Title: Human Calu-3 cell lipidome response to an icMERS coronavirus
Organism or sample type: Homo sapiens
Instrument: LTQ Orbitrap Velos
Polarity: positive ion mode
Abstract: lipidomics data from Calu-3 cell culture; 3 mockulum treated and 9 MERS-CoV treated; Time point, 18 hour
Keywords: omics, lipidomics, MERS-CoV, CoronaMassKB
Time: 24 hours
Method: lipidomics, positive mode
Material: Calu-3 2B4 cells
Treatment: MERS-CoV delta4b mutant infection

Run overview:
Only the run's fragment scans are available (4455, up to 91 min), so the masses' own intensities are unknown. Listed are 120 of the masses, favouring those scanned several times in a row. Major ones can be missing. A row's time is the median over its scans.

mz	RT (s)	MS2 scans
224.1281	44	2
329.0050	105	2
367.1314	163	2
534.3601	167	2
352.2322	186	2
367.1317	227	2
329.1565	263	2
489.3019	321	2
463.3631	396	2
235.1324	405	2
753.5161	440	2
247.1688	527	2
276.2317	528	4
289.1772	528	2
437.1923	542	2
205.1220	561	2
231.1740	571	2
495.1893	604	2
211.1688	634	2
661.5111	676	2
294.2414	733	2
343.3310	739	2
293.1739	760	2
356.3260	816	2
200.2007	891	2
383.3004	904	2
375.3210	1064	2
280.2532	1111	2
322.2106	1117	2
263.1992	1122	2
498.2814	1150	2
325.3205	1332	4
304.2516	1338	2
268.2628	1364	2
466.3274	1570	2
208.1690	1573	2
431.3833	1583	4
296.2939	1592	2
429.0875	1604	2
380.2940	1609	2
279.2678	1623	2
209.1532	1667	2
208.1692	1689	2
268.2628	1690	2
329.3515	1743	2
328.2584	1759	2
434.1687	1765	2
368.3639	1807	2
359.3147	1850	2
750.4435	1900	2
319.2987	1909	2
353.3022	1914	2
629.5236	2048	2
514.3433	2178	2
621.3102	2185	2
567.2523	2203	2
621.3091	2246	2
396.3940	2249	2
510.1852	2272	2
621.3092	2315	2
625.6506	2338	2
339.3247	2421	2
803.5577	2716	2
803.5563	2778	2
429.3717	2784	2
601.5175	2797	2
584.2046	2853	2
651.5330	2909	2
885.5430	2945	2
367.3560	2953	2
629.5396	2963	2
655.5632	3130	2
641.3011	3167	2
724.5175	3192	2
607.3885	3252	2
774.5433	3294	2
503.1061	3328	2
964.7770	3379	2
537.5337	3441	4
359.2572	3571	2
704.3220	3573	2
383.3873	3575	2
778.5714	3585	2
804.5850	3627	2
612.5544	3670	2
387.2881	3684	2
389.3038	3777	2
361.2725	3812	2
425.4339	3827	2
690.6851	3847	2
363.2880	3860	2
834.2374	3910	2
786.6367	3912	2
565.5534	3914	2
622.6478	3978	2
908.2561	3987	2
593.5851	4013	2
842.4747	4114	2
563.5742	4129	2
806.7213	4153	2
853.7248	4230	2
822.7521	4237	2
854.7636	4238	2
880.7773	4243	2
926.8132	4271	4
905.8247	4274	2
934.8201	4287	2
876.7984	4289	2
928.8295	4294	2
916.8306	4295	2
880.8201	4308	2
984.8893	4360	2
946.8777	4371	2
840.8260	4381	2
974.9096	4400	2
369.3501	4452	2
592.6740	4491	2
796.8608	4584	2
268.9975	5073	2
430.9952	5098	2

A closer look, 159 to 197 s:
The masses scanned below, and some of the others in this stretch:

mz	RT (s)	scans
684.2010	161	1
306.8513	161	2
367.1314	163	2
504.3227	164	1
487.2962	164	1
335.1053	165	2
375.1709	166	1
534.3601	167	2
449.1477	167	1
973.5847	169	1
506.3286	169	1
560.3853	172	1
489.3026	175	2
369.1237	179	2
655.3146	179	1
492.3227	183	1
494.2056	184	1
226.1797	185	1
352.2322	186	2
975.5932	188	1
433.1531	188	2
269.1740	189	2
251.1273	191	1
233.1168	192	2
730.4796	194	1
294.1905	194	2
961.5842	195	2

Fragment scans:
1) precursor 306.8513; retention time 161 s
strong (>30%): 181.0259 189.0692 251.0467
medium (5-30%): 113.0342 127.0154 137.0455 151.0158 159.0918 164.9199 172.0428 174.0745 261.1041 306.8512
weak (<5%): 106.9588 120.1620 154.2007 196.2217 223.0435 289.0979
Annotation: Likely inorganic or metal-containing ion. A better scan would help confirm this.

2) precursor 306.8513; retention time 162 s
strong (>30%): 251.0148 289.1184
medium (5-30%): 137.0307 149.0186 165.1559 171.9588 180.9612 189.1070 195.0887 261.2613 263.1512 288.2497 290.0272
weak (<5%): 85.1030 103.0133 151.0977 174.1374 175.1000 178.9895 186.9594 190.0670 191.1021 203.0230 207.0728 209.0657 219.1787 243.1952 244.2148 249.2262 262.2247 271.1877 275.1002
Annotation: Likely inorganic or metal-containing ion. A better scan would help confirm this.

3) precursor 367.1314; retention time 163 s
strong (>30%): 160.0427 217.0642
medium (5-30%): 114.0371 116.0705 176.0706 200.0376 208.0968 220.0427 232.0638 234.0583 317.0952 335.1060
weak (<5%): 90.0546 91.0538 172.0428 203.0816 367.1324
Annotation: Likely COC(=O)C(NC(=O)Cc1ccccc1)C1NC(C(=O)O)C(C)(C)S1 (C17H22N2O5S, [M+H]+). Likely class: Carboxylic acids and derivatives.
Ranked candidates for C17H22N2O5S [M+H]+: COC(=O)C(NC(=O)Cc1ccccc1)C1NC(C(=O)O)C(C)(C)S1 (72%); something else (28%)
Annotated peaks: m/z 367.1324 precursor; m/z 335.1060 C16H19N2O4S+ (loss of CH4O); m/z 317.0952 C16H17N2O3S+; m/z 234.0583 C12H12NO2S+ (loss of C5H11NO3); m/z 232.0638 C9H14NO4S+ from *C(C(=O)OC)C1NC(C(=O)O)C(C)(C)S1; m/z 220.0427 C11H10NO2S+ (loss of C6H13NO3); m/z 208.0968 C11H14NO3+ from *C(NC(=O)Cc1ccccc1)C(=O)OC; m/z 203.0816 C11H11N2O2+ (loss of C6H12O3S); m/z 200.0376 C8H10NO3S+ (loss of C9H13NO2); m/z 176.0706 C10H10NO2+ (loss of C7H13NO3S); m/z 160.0427 C6H10NO2S+ from *C1NC(C(=O)O)C(C)(C)S1; m/z 116.0705 C5H10NO2+; m/z 114.0371 C5H8NS+

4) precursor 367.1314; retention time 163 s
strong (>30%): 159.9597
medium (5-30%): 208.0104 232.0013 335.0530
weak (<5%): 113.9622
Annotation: Ion formula C17H23N2O5S+; adduct and structure open. A better scan would help confirm this. Some main peaks are unassigned, so the spectrum may be mixed.

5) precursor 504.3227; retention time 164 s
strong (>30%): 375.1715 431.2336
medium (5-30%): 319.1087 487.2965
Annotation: Tentative composition C29H47NO4P+.
Ranked candidates for C29H43O4P [M+NH4]+: CC(C)(C)c1cc2c(c(C(C)(C)C)c1)OP(=O)(O)Oc1c(cc(C(C)(C)C)cc1C(C)(C)C)C2 (47%); something else (53%)
Annotated peaks: m/z 487.2965 C29H44O4P+ (loss of NH3); m/z 431.2336 C25H36O4P+ (loss of C4H11N); m/z 375.1715 C21H28O4P+ (loss of C8H19N); m/z 319.1087 C17H20O4P+ (loss of C12H27N)

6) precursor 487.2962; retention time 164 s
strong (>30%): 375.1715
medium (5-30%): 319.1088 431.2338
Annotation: [M+H]+ of C29H43O4P; best candidate, uncertain: CC(C)(C)c1cc2c(c(C(C)(C)C)c1)OP(=O)(O)Oc1c(cc(C(C)(C)C)cc1C(C)(C)C)C2. Likely class: Organic phosphoric acids and derivatives.
Ranked candidates for C29H43O4P [M+H]+: CC(C)(C)c1cc2c(c(C(C)(C)C)c1)OP(=O)(O)Oc1c(cc(C(C)(C)C)cc1C(C)(C)C)C2 (54%); CC(C)(C)c1ccc2c(C(C)(C)C)c1Cc1c(C(C)(C)C)ccc(c1C(C)(C)C)OP(=O)(O)O2 (4%); COP1(=O)Oc2c(cc(C(C)(C)C)cc2C(C)(C)C)-c2cc(C(C)(C)C)cc(C(C)(C)C)c2O1 (4%); CC(C)(C)c1cc2c(c(C(C)(C)C)c1)Cc1c(cc(C(C)(C)C)cc1C(C)(C)C)OP(=O)(O)O2 (4%); something else (34%)
Annotated peaks: m/z 431.2338 C25H36O4P+ (loss of C4H8); m/z 375.1715 C21H28O4P+ (loss of C8H16); m/z 319.1088 C17H20O4P+ (loss of C12H24)

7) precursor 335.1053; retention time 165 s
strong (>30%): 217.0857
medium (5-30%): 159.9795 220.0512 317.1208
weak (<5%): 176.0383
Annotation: Tentative composition C16H19N2O4S+.
Annotated peaks: m/z 217.0857 C13H13O3+ (loss of C3H6N2OS)

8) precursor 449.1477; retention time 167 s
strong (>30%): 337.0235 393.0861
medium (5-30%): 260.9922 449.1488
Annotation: Tentative composition C19H31O8P2+. A better scan would help confirm this.
Ranked candidates for C19H30O8P2 [M+H]+: CC(C)(C)c1ccc(OP2(=O)OCC3(COP(=O)(O)OC3)CO2)c(C(C)(C)C)c1 (32%); something else (68%)
Annotated peaks: m/z 449.1488 precursor; m/z 393.0861 C15H23O8P2+ (loss of C4H8); m/z 337.0235 C11H15O8P2+ (loss of C8H16); m/z 260.9922 C5H11O8P2+ (loss of C14H20)

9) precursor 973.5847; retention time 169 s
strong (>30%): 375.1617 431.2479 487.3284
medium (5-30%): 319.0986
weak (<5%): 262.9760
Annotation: Tentative composition C58H87O8P2+. A better scan would help confirm this.
Annotated peaks: m/z 487.3284 C23H53O6P2+

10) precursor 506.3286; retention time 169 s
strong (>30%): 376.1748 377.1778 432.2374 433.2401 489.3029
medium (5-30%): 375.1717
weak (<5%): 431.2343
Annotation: Tentative composition C29H47NO4P+. What was isolated is the M+2 isotope of that ion.

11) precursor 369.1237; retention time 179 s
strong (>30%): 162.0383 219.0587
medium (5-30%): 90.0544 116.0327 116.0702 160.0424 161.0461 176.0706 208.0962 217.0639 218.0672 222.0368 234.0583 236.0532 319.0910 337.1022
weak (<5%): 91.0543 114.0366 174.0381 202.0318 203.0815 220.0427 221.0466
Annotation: Small ions: 116.0702 C5H10NO2+, 90.0544 C3H8NO2+.

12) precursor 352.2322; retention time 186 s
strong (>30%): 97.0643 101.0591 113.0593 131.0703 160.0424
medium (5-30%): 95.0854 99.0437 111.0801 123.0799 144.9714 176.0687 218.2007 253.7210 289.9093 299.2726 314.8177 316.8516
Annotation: C16H34NO7+; most likely C16H30O7 as [M+NH4]+. No structure assigned.
Annotated peaks: m/z 131.0703 C6H11O3+; m/z 123.0799 C8H11O+; m/z 113.0593 C6H9O2+; m/z 111.0801 C7H11O+; m/z 101.0591 C5H9O2+; m/z 99.0437 C5H7O2+; m/z 97.0643 C6H9O+; m/z 95.0854 C7H11+

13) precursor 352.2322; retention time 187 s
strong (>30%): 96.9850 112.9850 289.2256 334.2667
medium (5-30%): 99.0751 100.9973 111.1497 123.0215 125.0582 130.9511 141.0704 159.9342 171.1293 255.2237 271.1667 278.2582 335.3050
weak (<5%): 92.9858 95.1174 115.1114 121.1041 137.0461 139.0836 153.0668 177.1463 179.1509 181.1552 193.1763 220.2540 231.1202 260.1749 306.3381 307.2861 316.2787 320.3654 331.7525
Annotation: Ion formula C16H34NO7+; adduct and structure open. A better scan would help confirm this. Some main peaks are unassigned, so the spectrum may be mixed.

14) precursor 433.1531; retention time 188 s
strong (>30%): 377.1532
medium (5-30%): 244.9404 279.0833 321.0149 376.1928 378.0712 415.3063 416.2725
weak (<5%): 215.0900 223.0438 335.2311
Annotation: Tentative formulas, best first: C20H25N4O5S+ 0.15.

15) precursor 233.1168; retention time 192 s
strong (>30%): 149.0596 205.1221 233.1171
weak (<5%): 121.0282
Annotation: Tentatively 5-(4-ethoxyphenyl)-3-methyl-5-oxopentanoic acid, CCOc1ccc(C(=O)CC(C)CC(=O)O)cc1 or a related isomer (C14H18O4, [M+H-H2O]+). Likely class: Organooxygen compounds.
Ranked candidates for C14H18O4 [M+H-H2O]+: 5-(4-ethoxyphenyl)-3-methyl-5-oxopentanoic acid, CCOc1ccc(C(=O)CC(C)CC(=O)O)cc1 (29%); something else (71%)
Annotated peaks: m/z 233.1171 precursor; m/z 205.1221 C13H17O2+ (loss of CO); m/z 149.0596 C9H9O2+ (loss of C5H8O)

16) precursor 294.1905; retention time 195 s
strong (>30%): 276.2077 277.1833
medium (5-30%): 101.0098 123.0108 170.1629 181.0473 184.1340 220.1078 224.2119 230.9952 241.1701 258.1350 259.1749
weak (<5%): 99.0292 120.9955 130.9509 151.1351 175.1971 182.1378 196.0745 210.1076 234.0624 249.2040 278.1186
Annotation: Tentative composition C13H28NO6+. A better scan would help confirm this. Some main peaks are unassigned, so the spectrum may be mixed.

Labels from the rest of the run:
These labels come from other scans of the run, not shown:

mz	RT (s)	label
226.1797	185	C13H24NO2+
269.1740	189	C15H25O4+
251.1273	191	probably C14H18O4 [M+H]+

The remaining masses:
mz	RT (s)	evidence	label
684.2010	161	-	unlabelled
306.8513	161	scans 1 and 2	probably an inorganic or metal-containing ion
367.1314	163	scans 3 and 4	likely COC(=O)C(NC(=O)Cc1ccccc1)C1NC(C(=O)O)C(C)(C)S1, C17H22N2O5S [M+H]+
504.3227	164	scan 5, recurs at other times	tentatively C29H47NO4P+ (perhaps background, or a peak's tail)
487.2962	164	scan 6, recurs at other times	tentatively CC(C)(C)c1cc2c(c(C(C)(C)C)c1)OP(=O)(O)Oc1c(cc(C(C)(C)C)cc1C(C)(C)C)C2, C29H43O4P [M+H]+, usually a lab contaminant (perhaps background, or a peak's tail)
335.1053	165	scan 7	tentatively C16H19N2O4S+
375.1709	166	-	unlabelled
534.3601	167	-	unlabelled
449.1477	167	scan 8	tentatively C19H31O8P2+
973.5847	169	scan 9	tentatively C58H87O8P2+
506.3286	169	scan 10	perhaps an isotope peak of C29H47NO4P+
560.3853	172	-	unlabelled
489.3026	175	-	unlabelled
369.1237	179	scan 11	unlabelled
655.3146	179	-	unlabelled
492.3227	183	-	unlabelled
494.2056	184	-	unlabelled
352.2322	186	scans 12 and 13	probably C16H30O7 [M+NH4]+
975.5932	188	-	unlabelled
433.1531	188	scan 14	unlabelled
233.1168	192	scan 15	tentatively 5-(4-ethoxyphenyl)-3-methyl-5-oxopentanoic acid or an isomer, C14H18O4 [M+H-H2O]+
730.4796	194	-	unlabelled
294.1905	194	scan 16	tentatively C13H28NO6+ (the spectrum may be mixed)
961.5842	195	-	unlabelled